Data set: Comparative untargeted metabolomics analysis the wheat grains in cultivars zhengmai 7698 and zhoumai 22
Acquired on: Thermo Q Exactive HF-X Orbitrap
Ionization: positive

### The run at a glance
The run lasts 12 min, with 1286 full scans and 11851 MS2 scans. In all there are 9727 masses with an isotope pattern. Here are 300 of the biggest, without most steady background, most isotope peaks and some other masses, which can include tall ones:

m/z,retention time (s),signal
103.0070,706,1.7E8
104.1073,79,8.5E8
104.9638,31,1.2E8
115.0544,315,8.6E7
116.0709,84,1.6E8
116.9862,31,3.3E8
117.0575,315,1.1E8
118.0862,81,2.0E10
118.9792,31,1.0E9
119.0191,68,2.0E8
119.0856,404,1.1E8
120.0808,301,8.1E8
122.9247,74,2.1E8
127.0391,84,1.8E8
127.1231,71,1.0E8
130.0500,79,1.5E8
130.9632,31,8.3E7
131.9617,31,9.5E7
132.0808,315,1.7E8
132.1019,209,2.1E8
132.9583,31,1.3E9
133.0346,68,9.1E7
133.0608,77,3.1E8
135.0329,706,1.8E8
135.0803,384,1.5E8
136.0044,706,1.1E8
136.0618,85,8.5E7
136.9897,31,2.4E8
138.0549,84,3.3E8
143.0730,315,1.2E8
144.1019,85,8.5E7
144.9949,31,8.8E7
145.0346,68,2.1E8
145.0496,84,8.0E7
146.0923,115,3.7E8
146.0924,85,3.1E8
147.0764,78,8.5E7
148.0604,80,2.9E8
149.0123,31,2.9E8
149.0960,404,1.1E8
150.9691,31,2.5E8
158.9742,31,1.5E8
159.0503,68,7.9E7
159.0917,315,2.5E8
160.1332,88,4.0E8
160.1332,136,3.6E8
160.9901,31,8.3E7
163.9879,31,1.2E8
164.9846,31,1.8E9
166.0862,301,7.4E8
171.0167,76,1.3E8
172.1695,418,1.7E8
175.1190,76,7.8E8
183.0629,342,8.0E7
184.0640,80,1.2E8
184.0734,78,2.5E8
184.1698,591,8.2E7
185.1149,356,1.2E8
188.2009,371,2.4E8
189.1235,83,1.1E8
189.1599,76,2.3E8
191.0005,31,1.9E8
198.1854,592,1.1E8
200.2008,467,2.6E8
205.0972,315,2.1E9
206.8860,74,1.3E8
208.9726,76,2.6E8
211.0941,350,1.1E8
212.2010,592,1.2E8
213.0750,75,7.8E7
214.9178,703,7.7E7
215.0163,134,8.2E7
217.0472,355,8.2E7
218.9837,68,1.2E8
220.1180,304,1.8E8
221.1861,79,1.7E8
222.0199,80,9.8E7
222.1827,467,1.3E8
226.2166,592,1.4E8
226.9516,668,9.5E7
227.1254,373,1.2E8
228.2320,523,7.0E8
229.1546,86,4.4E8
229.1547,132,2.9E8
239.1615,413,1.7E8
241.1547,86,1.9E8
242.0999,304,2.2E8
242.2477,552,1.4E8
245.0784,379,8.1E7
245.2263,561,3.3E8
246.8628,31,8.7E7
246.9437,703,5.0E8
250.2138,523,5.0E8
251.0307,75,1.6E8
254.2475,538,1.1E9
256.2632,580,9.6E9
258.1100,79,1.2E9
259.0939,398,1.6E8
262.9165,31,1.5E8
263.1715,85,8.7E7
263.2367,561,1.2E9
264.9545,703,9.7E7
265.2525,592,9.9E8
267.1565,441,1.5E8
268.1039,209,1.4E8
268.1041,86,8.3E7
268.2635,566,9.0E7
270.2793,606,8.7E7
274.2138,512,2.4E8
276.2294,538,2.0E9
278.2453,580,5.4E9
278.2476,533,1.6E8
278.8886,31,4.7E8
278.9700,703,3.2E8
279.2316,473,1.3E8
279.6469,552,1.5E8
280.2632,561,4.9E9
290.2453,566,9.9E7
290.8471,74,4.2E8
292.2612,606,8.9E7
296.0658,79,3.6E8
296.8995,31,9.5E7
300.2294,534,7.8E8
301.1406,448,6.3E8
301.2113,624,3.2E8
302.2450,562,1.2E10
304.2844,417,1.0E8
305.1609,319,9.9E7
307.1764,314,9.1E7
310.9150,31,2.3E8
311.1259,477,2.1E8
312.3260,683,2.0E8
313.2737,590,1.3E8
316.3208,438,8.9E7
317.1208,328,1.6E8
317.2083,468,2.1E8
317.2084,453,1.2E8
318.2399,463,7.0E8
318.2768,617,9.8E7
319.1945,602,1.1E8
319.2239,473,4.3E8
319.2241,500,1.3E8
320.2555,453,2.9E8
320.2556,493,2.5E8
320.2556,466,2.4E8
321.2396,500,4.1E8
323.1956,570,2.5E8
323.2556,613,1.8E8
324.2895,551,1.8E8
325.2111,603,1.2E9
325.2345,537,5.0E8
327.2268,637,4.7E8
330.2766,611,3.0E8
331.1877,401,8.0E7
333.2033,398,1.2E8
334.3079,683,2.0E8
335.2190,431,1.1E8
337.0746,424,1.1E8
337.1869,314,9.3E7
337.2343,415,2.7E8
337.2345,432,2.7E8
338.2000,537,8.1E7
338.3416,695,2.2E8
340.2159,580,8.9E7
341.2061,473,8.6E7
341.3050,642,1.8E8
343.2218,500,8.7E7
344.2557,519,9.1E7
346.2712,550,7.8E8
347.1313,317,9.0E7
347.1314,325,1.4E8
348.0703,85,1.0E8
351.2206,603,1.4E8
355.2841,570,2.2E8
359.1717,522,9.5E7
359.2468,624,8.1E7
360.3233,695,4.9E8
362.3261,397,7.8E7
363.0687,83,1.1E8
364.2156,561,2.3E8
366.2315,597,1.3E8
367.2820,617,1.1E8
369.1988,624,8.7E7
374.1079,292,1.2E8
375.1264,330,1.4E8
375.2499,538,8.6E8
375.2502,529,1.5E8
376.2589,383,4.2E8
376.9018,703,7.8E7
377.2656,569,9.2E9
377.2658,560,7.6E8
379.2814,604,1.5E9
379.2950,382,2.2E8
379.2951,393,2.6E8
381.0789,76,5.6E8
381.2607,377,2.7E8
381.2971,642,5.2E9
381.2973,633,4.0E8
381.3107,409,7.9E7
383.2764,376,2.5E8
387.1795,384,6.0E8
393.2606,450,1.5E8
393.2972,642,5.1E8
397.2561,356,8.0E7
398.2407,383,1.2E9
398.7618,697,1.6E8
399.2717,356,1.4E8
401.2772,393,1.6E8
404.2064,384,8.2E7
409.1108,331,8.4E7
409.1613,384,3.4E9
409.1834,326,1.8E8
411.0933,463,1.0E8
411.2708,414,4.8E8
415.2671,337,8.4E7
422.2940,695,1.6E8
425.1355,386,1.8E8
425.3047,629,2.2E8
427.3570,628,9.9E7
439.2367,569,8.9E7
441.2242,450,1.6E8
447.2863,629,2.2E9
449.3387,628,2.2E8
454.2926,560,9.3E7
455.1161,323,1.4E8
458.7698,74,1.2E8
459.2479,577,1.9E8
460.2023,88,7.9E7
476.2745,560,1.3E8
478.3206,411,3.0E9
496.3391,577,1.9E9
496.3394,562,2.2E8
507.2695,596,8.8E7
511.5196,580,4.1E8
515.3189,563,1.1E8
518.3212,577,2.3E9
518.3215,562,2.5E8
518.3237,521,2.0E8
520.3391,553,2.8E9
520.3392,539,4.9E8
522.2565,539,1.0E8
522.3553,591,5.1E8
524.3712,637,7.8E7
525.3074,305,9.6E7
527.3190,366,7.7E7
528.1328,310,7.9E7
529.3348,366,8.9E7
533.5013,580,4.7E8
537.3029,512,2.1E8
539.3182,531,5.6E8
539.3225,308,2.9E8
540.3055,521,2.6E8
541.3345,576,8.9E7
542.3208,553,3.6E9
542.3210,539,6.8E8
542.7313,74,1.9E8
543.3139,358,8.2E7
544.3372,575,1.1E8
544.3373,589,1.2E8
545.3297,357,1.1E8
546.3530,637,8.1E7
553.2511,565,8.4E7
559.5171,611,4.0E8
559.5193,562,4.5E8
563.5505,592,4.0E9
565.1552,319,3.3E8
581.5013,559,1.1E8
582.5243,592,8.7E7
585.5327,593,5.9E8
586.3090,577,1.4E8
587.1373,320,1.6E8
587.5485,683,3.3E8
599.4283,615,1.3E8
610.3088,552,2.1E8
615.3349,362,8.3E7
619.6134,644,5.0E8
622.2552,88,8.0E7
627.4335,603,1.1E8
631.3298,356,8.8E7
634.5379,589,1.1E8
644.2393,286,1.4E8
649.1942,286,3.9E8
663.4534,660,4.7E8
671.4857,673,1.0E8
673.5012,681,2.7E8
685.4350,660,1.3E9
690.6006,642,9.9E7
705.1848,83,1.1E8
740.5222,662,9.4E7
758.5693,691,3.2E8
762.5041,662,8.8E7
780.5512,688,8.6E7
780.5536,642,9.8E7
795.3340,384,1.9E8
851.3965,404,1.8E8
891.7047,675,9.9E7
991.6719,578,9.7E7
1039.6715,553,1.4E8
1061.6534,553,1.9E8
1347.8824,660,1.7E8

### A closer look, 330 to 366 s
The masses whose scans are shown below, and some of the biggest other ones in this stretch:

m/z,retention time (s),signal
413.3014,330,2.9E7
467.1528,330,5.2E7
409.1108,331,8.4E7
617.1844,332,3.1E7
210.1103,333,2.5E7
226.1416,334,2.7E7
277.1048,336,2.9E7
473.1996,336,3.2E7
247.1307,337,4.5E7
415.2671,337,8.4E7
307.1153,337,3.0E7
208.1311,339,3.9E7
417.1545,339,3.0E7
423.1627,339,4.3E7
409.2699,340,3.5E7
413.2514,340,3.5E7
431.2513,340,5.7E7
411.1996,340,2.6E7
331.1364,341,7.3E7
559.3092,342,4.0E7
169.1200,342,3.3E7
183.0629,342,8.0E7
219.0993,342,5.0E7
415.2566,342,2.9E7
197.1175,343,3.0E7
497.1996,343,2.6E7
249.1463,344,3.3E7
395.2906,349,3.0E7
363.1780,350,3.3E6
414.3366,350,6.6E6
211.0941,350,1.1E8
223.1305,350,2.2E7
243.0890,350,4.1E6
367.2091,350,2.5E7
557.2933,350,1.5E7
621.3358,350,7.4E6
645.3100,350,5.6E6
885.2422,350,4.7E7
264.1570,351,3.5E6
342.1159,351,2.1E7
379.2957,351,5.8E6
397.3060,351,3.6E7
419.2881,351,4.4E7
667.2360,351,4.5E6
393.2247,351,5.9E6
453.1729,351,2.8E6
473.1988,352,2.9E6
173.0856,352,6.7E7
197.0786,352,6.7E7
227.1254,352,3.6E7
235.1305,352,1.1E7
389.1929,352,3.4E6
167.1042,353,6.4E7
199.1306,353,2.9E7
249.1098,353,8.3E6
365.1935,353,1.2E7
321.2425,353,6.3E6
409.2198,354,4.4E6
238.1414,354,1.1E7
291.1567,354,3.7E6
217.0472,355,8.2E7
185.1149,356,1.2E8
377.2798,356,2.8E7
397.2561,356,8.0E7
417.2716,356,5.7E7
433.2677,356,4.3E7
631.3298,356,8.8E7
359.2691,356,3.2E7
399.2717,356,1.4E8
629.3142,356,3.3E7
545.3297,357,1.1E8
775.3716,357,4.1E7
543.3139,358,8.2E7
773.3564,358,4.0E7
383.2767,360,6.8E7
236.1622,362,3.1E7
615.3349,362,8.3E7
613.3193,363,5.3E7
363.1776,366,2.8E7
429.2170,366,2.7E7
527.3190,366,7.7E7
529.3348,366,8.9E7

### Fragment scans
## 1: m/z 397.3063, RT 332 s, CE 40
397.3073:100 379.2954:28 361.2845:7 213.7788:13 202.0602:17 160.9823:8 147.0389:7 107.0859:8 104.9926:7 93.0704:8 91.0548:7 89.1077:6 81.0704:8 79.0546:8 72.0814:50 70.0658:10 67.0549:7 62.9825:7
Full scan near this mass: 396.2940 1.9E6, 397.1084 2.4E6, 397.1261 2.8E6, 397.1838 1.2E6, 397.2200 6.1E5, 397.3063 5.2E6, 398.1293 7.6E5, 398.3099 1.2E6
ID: Ion C22H41N2O4+, likely [M+H]+ of C22H40N2O4; structure open. The spectrum may be mixed.
Assigned peaks: 67.0549 C5H7+ | 70.0658 C4H8N+ | 72.0814 C4H10N+ | 79.0546 C6H7+ | 81.0704 C6H9+ | 89.1077 C4H13N2+ | 91.0548 C7H7+ | 93.0704 C7H9+ | 107.0859 C8H11+ | 361.2845 C22H37N2O2+ (2 H2O lost) | 379.2954 C22H39N2O3+ (H2O lost) | 397.3073 C22H41N2O4+ (precursor)

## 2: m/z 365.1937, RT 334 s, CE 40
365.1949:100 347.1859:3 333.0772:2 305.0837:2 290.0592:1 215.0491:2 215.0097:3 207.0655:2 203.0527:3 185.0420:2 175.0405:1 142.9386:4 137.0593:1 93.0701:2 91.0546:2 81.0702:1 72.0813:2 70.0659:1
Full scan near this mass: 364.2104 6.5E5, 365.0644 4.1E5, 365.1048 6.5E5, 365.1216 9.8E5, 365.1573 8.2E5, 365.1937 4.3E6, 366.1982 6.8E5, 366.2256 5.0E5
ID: Low-mass fragments fit 93.0701 C7H9+, 91.0546 C7H7+, 81.0702 C6H9+, 72.0813 C4H10N+, 70.0659 C4H8N+.

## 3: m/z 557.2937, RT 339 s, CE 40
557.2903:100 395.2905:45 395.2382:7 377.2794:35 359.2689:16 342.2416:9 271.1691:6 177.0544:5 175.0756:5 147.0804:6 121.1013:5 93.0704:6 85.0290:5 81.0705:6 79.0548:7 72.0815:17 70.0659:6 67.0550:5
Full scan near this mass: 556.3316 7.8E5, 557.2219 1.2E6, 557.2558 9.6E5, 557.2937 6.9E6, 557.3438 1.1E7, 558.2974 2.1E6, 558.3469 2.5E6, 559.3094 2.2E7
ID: Low-mass fragments fit 121.1013 C9H13+, 93.0704 C7H9+, 85.0290 C4H5O2+, 81.0705 C6H9+, 79.0548 C6H7+, 72.0815 C4H10N+, 70.0659 C4H8N+, 67.0550 C5H7+. The spectrum may be mixed.

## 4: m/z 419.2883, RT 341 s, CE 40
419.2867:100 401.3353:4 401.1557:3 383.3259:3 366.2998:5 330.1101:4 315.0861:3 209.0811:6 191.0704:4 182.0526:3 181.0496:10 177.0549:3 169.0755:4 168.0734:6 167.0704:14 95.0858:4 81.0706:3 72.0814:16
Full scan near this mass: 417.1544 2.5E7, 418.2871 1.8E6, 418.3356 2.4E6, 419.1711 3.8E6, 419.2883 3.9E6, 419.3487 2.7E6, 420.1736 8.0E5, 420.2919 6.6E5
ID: Elutes with scan 1, and together they fit one molecule, C22H40N2O4, as [M+H]+ there and [M+Na]+ here. So this ion is probably C22H40N2NaO4+.
Assigned peaks: 72.0814 C4H10N+ | 81.0706 C6H9+ | 95.0858 C7H11+ | 167.0704 C9H11O3+ | 177.0549 C10H9O3+ | 181.0496 C9H9O4+ | 191.0704 C11H11O3+ | 209.0811 C11H13O4+ | 366.2998 C22H40NO3+ (NNaO lost) | 419.2867 C22H40N2NaO4+ (precursor)

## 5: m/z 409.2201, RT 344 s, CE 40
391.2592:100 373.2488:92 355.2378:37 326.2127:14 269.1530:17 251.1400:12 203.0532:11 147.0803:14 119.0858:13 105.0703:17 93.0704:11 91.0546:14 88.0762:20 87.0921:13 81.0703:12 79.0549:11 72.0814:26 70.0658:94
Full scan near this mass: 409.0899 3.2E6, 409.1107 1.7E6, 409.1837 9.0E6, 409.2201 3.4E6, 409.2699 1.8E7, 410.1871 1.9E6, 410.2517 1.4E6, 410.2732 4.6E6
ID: Low-mass fragments fit 119.0858 C9H11+, 105.0703 C8H9+, 93.0704 C7H9+, 91.0546 C7H7+, 88.0762 C4H10NO+, 87.0921 C4H11N2+, 81.0703 C6H9+, 79.0549 C6H7+, 72.0814 C4H10N+, 70.0658 C4H8N+. The spectrum may be mixed.

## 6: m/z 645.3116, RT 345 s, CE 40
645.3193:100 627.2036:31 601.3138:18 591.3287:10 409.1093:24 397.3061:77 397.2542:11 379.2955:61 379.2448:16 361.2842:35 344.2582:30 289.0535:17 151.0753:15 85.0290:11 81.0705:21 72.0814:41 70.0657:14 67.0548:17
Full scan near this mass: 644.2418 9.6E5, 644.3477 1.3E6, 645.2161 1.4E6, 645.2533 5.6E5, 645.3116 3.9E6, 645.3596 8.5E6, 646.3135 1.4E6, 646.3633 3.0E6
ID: Low-mass fragments fit 85.0290 C4H5O2+, 81.0705 C6H9+, 72.0814 C4H10N+, 70.0657 C4H8N+, 67.0548 C5H7+. The spectrum may be mixed.

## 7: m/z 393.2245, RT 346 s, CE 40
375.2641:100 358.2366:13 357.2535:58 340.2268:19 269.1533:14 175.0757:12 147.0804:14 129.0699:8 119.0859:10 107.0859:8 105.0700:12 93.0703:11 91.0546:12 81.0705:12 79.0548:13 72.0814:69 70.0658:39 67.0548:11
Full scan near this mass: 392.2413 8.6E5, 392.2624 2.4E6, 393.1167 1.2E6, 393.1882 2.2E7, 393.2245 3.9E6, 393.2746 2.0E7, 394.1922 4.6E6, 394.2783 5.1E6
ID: Low-mass fragments fit 129.0699 C10H9+, 119.0859 C9H11+, 107.0859 C8H11+, 105.0700 C8H9+, 93.0703 C7H9+, 91.0546 C7H7+, 81.0705 C6H9+, 79.0548 C6H7+, 72.0814 C4H10N+, 70.0658 C4H8N+, 67.0548 C5H7+. The spectrum may be mixed.

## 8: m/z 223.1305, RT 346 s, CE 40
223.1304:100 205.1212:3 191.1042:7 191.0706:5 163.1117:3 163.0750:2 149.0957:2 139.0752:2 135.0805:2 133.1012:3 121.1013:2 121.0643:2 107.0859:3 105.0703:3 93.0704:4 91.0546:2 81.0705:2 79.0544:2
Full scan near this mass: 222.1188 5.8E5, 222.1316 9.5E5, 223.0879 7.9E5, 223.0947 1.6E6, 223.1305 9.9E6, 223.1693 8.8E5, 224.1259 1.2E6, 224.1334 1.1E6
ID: Ion C11H20NaO3+, likely [M+Na]+ of C11H20O3; structure open.
Assigned peaks: 79.0544 C6H7+ | 81.0705 C6H9+ (C5H11NaO3 lost) | 91.0546 C7H7+ | 93.0704 C7H9+ | 105.0703 C8H9+ | 107.0859 C8H11+ | 121.0643 C8H9O+ | 121.1013 C9H13+ | 133.1012 C10H13+ | 135.0805 C9H11O+ | 139.0752 C8H11O2+ | 149.0957 C10H13O+ | 163.1117 C11H15O+ | 191.1042 C10H16NaO2+ (CH4O lost) | 205.1212 C11H18NaO2+ (H2O lost) | 223.1304 C11H20NaO3+ (precursor)

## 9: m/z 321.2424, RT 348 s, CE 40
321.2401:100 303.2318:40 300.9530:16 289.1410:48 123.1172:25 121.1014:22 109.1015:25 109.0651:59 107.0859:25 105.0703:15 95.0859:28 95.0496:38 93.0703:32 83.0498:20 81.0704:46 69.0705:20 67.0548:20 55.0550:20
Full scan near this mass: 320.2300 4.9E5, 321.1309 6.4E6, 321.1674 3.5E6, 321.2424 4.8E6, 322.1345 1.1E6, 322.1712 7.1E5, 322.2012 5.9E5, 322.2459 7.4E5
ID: Ion C20H33O3+, likely [M+H]+ of C20H32O3; structure open. The spectrum may be mixed.
Assigned peaks: 55.0550 C4H7+ | 67.0548 C5H7+ | 69.0705 C5H9+ | 81.0704 C6H9+ | 83.0498 C5H7O+ | 93.0703 C7H9+ | 95.0496 C6H7O+ | 95.0859 C7H11+ | 105.0703 C8H9+ | 107.0859 C8H11+ | 109.0651 C7H9O+ | 109.1015 C8H13+ | 121.1014 C9H13+ | 123.1172 C9H15+ (C11H18O3 lost) | 303.2318 C20H31O2+ (H2O lost) | 321.2401 C20H33O3+ (precursor)

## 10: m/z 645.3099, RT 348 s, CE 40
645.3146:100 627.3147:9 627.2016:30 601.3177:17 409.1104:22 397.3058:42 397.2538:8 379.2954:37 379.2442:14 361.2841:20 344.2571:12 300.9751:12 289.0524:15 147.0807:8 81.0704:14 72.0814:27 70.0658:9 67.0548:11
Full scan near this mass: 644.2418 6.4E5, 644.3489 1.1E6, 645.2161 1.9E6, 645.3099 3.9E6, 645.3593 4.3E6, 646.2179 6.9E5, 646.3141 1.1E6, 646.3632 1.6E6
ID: Low-mass fragments fit 81.0704 C6H9+, 72.0814 C4H10N+, 70.0658 C4H8N+, 67.0548 C5H7+. The spectrum may be mixed.

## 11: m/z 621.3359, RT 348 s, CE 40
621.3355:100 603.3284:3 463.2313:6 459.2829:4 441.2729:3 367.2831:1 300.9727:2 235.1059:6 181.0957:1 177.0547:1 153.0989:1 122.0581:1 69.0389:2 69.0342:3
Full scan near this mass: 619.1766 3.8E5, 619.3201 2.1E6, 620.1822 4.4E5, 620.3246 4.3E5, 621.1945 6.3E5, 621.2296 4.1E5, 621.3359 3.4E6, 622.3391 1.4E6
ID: Mass differences fit H2O to 603.3284, C6H10O5 to 459.2829, C6H12O6 to 441.2729. Low-mass fragments fit 69.0342 C4H5O+.

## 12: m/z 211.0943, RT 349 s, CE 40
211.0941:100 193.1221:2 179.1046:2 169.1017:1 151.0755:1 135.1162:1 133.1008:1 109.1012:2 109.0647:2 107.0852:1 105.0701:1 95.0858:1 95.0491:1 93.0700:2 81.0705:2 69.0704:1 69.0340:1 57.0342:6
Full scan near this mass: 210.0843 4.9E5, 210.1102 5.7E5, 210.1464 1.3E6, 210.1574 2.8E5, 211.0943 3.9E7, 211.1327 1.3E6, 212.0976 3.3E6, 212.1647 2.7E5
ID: Ion C9H16NaO4+, likely [M+Na]+ of C9H16O4; structure open.
Assigned peaks: 57.0342 C3H5O+ (C6H11NaO3 lost) | 69.0340 C4H5O+ (C5H11NaO3 lost) | 69.0704 C5H9+ (C4H7NaO4 lost) | 81.0705 C6H9+ (C3H7NaO4 lost) | 93.0700 C7H9+ | 95.0491 C6H7O+ | 95.0858 C7H11+ (C2H5NaO4 lost) | 105.0701 C8H9+ | 107.0852 C8H11+ | 109.0647 C7H9O+ | 109.1012 C8H13+ (CH3NaO4 lost) | 151.0755 C9H11O2+ | 211.0941 C9H16NaO4+ (precursor)

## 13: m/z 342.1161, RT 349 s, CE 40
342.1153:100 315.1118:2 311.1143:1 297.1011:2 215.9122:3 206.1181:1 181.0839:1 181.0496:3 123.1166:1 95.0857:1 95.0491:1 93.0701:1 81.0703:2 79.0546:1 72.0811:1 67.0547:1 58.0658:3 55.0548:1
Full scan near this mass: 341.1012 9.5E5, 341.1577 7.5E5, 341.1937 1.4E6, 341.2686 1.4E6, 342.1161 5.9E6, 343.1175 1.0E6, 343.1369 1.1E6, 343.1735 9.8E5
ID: Ion C13H21NNaO8+, likely [M+Na]+ of C13H21NO8; structure open. This ion alone may not settle the call.
Assigned peaks: 55.0548 C4H7+ | 58.0658 C3H8N+ | 67.0547 C5H7+ | 72.0811 C4H10N+ | 79.0546 C6H7+ | 81.0703 C6H9+ | 93.0701 C7H9+ | 95.0491 C6H7O+ | 95.0857 C7H11+ | 123.1166 C9H15+ | 181.0496 C9H9O4+ | 181.0839 C8H14NaO3+ (C5H7NO5 lost) | 206.1181 C12H16NO2+ | 342.1153 C13H21NNaO8+ (precursor)

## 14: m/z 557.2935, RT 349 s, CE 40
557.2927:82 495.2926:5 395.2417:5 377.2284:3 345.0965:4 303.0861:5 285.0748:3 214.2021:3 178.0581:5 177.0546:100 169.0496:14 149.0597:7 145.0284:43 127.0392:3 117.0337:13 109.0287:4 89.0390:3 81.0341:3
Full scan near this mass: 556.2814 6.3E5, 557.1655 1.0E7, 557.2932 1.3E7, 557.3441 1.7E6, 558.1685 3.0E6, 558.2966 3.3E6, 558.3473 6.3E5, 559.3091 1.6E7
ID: Ion C26H46NaO11+, likely [M+Na]+ of C26H46O11; structure open. This scan alone may not settle the call.
Assigned peaks: 109.0287 C6H5O2+ | 117.0337 C8H5O+ | 145.0284 C9H5O2+ | 149.0597 C9H9O2+ | 169.0496 C8H9O4+ | 177.0546 C10H9O3+ | 303.0861 C16H15O6+ | 395.2417 C20H36NaO6+ (C6H10O5 lost) | 495.2926 C25H44NaO8+ (CH2O3 lost) | 557.2927 C26H46NaO11+ (precursor)

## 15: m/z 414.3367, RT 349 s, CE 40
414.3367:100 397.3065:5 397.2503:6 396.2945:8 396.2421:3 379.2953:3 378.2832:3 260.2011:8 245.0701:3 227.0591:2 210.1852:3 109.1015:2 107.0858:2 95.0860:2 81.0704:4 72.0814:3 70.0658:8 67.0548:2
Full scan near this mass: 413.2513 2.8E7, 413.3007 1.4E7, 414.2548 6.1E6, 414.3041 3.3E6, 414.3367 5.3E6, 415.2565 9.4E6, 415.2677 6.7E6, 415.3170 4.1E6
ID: Best ion formula, uncertain: C27H44NO2+. The spectrum may be mixed.
Assigned peaks: 67.0548 C5H7+ | 70.0658 C4H8N+ | 72.0814 C4H10N+ | 81.0704 C6H9+ | 95.0860 C7H11+ | 107.0858 C8H11+ | 109.1015 C8H13+ | 210.1852 C13H24NO+ | 260.2011 C17H26NO+ (C10H18O lost) | 414.3367 C27H44NO2+ (precursor)

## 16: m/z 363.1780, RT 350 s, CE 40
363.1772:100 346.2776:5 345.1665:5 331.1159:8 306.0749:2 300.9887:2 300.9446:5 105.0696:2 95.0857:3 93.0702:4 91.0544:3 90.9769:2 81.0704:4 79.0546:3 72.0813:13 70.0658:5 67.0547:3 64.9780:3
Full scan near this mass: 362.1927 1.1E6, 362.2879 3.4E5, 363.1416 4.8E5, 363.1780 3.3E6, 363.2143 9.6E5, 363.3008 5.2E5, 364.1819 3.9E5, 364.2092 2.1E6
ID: Low-mass fragments fit 105.0696 C8H9+, 95.0857 C7H11+, 93.0702 C7H9+, 91.0544 C7H7+, 81.0704 C6H9+, 79.0546 C6H7+, 72.0813 C4H10N+, 70.0658 C4H8N+, 67.0547 C5H7+.

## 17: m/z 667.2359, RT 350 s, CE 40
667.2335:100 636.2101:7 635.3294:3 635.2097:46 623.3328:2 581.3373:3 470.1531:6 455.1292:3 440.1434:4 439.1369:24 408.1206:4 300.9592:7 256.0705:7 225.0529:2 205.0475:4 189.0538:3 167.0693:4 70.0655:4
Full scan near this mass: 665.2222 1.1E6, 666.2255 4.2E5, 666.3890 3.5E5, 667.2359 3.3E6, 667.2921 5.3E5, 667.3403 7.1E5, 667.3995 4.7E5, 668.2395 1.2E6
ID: Mass differences fit CH4O to 635.2097. Low-mass fragments fit 70.0655 C4H8N+.

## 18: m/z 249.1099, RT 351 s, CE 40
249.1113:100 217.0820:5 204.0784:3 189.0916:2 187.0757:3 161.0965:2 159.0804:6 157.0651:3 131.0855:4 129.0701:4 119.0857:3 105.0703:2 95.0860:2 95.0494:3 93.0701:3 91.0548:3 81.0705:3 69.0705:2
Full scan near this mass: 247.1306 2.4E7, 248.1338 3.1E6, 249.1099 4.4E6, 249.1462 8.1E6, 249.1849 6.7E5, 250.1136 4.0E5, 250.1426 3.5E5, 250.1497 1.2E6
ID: Ion C12H18NaO4+, likely [M+Na]+ of C12H18O4; structure open. This ion alone may not settle the call. The spectrum may be mixed.
Assigned peaks: 69.0705 C5H9+ (C7H9NaO4 lost) | 81.0705 C6H9+ (C6H9NaO4 lost) | 91.0548 C7H7+ (C5H11NaO4 lost) | 93.0701 C7H9+ (C5H9NaO4 lost) | 95.0494 C6H7O+ (C6H11NaO3 lost) | 95.0860 C7H11+ (C5H7NaO4 lost) | 105.0703 C8H9+ (C4H9NaO4 lost) | 119.0857 C9H11+ (C3H7NaO4 lost) | 129.0701 C10H9+ | 131.0855 C10H11+ | 157.0651 C11H9O+ | 159.0804 C11H11O+ | 161.0965 C11H13O+ | 189.0916 C12H13O2+ | 249.1113 C12H18NaO4+ (precursor)

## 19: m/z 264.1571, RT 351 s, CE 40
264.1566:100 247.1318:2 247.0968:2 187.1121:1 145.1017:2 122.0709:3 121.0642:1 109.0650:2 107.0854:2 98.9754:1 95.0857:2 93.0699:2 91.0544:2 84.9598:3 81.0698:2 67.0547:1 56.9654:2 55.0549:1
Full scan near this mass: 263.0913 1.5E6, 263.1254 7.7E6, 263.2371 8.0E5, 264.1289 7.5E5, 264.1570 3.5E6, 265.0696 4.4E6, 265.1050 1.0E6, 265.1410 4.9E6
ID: The ion is C13H23NNaO3+. This ion alone may not settle the call.
Assigned peaks: 55.0549 C4H7+ | 67.0547 C5H7+ (C8H16NNaO3 lost) | 81.0698 C6H9+ (C7H14NNaO3 lost) | 91.0544 C7H7+ | 93.0699 C7H9+ (C6H14NNaO3 lost) | 95.0857 C7H11+ (C6H12NNaO3 lost) | 107.0854 C8H11+ (C5H12NNaO3 lost) | 109.0650 C7H9O+ (C6H14NNaO2 lost) | 121.0642 C8H9O+ | 145.1017 C11H13+ | 187.1121 C13H15O+ | 247.1318 C13H20NaO3+ (NH3 lost) | 264.1566 C13H23NNaO3+ (precursor)

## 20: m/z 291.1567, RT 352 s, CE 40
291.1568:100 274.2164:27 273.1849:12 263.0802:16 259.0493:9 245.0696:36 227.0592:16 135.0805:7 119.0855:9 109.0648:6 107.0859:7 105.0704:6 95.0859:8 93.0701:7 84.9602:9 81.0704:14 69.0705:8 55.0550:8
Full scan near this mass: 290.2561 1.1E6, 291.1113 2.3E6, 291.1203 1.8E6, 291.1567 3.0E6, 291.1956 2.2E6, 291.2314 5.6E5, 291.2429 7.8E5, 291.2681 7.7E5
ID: Ion C15H24NaO4+, likely [M+Na]+ of C15H24O4; structure open. The spectrum may be mixed.

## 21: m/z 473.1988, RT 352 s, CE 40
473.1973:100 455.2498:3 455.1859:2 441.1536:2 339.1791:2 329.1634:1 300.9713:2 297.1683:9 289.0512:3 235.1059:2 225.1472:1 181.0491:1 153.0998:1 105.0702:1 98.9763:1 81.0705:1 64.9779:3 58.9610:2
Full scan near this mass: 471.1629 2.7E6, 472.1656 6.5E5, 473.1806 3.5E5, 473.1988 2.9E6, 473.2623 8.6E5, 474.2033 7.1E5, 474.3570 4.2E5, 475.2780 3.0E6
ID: Mass differences fit C6H8O6 to 297.1683. Low-mass fragments fit 105.0702 C8H9+, 81.0705 C6H9+.

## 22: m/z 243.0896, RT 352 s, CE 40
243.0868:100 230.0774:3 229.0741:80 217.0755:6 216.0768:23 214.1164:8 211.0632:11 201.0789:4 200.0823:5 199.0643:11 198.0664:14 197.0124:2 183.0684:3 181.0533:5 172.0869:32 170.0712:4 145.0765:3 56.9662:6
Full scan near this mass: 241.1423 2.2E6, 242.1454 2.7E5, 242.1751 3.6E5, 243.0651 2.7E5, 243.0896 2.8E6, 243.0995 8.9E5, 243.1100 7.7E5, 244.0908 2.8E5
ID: Mass differences fit CH4O to 211.0632. Low-mass fragments fit 172.0869 C10H10N3+.

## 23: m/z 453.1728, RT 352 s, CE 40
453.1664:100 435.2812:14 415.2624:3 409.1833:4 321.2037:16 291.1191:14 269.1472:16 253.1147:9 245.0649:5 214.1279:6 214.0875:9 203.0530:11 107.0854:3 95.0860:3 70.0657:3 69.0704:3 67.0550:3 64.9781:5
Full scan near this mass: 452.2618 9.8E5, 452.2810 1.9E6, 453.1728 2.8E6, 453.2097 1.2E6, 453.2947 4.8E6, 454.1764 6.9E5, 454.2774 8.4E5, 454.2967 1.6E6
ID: Low-mass fragments fit 107.0854 C8H11+, 95.0860 C7H11+, 70.0657 C4H8N+, 69.0704 C5H9+, 67.0550 C5H7+. The spectrum may be mixed.

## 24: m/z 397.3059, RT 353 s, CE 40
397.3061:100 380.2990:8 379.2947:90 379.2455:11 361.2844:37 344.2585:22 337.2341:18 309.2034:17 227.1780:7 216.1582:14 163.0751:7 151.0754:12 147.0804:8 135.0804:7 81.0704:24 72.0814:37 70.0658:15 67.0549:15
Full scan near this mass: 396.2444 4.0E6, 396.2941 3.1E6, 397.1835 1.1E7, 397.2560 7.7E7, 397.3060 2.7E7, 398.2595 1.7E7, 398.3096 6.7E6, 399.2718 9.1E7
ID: Ion C22H41N2O4+, likely [M+H]+ of C22H40N2O4; structure open. The spectrum may be mixed.

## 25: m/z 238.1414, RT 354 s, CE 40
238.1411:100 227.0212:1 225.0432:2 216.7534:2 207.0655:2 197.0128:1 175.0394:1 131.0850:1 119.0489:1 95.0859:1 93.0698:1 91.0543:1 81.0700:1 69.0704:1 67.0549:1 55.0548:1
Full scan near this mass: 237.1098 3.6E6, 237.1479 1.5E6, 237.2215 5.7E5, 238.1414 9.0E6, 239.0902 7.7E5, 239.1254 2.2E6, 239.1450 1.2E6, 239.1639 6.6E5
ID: Low-mass fragments fit 95.0859 C7H11+, 81.0700 C6H9+, 69.0704 C5H9+, 67.0549 C5H7+, 55.0548 C4H7+.

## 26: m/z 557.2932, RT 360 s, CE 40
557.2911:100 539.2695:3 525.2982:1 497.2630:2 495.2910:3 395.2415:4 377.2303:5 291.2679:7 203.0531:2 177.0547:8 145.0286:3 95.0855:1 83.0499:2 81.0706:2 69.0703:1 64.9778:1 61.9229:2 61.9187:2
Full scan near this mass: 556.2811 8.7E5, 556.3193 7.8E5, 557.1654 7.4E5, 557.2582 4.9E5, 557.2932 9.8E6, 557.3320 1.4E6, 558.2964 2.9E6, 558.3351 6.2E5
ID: Mass differences fit C6H10O5 to 395.2415, C6H12O6 to 377.2303. Low-mass fragments fit 95.0855 C7H11+, 83.0499 C5H7O+, 81.0706 C6H9+, 69.0703 C5H9+. Formula candidates: C32H45O6S+, score 0.21; C26H46NaO11+, score 0.19.

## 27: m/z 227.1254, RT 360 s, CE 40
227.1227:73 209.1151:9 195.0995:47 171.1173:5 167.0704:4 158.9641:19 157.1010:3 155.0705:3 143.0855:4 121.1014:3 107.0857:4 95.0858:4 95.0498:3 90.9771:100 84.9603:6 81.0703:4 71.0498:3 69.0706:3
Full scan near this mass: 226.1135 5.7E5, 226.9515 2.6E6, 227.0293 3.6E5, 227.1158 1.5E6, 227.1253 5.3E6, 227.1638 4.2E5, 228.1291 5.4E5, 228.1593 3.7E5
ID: Mass differences fit CH4O to 195.0995. The spectrum may be mixed.

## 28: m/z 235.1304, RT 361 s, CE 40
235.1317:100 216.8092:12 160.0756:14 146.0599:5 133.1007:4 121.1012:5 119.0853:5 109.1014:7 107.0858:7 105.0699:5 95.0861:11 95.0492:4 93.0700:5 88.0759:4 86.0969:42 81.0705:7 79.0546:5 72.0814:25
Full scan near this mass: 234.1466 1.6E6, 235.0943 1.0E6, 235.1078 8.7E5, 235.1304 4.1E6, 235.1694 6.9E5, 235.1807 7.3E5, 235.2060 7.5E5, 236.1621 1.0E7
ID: Low-mass fragments fit 121.1012 C9H13+, 109.1014 C8H13+, 107.0858 C8H11+, 95.0861 C7H11+, 95.0492 C6H7O+, 93.0700 C7H9+, 88.0759 C4H10NO+, 86.0969 C5H12N+, 81.0705 C6H9+, 79.0546 C6H7+, 72.0814 C4H10N+. The spectrum may be mixed.

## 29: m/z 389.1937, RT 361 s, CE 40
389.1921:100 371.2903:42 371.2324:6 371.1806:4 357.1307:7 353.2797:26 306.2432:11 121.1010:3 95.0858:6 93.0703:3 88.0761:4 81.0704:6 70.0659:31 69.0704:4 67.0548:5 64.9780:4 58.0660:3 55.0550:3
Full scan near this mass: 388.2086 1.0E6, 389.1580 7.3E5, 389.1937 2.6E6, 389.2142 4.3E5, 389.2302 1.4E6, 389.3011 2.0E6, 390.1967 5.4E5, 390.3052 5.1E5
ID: Low-mass fragments fit 121.1010 C9H13+, 95.0858 C7H11+, 93.0703 C7H9+, 88.0761 C4H10NO+, 81.0704 C6H9+, 70.0659 C4H8N+, 69.0704 C5H9+, 67.0548 C5H7+, 55.0550 C4H7+. The spectrum may be mixed.

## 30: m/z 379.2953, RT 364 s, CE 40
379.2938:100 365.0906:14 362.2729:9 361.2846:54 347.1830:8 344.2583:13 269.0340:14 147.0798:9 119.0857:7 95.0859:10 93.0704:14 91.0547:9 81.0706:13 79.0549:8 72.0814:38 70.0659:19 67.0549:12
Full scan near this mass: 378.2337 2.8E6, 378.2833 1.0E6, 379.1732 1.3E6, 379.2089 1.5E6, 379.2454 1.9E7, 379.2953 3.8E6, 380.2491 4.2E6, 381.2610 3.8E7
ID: This mass peaks at the same time as that of scan 1, and the two masses fit one molecule, C22H40N2O4, as [M+H]+ there and [M+H-H2O]+ here. Without that clue: A weak lead: FA 18:4;O2 amide of putrescine, C22H38N2O3, [M+H]+. The spectrum may be mixed.
Assigned peaks: 67.0549 C5H7+ | 70.0659 C4H8N+ | 72.0814 C4H10N+ | 79.0549 C6H7+ | 81.0706 C6H9+ | 91.0547 C7H7+ | 93.0704 C7H9+ | 95.0859 C7H11+ | 119.0857 C9H11+ | 344.2583 C22H34NO2+ (H2O + NH3 lost) | 361.2846 C22H37N2O2+ (H2O lost) | 379.2938 C22H39N2O3+ (precursor)

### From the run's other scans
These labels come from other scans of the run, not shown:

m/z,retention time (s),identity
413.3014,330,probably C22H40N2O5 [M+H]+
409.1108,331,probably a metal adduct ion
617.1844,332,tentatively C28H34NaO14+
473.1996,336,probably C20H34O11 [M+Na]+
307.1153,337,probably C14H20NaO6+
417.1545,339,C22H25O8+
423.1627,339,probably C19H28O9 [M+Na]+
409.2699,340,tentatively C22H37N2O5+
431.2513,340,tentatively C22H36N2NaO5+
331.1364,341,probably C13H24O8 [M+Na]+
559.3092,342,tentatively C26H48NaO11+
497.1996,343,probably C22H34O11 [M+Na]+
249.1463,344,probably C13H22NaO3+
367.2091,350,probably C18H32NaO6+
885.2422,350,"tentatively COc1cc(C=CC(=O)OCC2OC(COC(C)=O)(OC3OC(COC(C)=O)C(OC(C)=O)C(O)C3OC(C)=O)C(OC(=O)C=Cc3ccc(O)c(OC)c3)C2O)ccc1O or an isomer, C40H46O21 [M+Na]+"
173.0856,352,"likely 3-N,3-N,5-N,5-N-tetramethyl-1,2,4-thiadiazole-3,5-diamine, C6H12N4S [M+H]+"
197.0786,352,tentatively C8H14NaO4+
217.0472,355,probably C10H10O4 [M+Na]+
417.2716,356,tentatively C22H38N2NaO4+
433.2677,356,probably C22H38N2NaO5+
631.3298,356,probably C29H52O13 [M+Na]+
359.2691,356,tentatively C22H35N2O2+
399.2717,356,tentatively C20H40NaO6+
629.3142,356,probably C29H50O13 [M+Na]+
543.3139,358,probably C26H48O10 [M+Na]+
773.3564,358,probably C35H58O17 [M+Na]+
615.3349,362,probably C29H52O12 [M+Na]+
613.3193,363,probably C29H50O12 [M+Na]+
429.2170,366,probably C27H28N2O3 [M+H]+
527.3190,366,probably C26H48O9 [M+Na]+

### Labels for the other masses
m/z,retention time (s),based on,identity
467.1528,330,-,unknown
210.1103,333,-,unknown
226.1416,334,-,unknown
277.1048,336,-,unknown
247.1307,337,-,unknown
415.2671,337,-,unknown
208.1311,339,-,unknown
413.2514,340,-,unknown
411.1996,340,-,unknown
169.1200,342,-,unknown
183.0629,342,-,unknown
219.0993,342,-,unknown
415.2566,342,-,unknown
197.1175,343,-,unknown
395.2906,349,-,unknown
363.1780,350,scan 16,unknown
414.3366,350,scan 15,tentatively C27H44NO2+ (the spectrum may be mixed)
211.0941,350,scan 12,probably C9H16O4 [M+Na]+
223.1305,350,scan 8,probably C11H20O3 [M+Na]+
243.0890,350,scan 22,unknown
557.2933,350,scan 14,probably C26H46O11 [M+Na]+
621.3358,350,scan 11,unknown
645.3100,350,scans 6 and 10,unknown
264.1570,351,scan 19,probably C13H23NNaO3+
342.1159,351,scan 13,probably C13H21NO8 [M+Na]+
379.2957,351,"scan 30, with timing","tentatively FA 18:4;O2 amide of putrescine, C22H38N2O3 [M+H]+ (the spectrum may be mixed), though it may just be [M+H-H2O]+ of the molecule that gives 397.3060 (C22H40N2O4)"
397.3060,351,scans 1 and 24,probably C22H40N2O4 [M+H]+ (the spectrum may be mixed)
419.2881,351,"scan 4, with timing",probably [M+Na]+ of the molecule that gives 397.3060 (C22H40N2O4)
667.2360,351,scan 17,unknown
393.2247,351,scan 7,unknown
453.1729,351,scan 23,unknown
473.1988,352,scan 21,unknown
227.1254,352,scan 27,unknown
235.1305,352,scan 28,unknown
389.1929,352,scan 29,unknown
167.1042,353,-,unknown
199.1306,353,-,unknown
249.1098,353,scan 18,probably C12H18O4 [M+Na]+ (the spectrum may be mixed)
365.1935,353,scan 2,unknown
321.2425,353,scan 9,probably C20H32O3 [M+H]+ (the spectrum may be mixed)
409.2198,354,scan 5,unknown
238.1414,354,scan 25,unknown
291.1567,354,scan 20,probably C15H24O4 [M+Na]+ (the spectrum may be mixed)
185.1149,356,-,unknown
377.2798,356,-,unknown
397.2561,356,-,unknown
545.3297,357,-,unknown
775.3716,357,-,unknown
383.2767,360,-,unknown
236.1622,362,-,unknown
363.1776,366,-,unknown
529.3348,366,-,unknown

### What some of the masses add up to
- At 351 s, 2 masses probably come from one molecule, C22H40N2O4: 397.3060 [M+H]+ and 419.2881 [M+Na]+.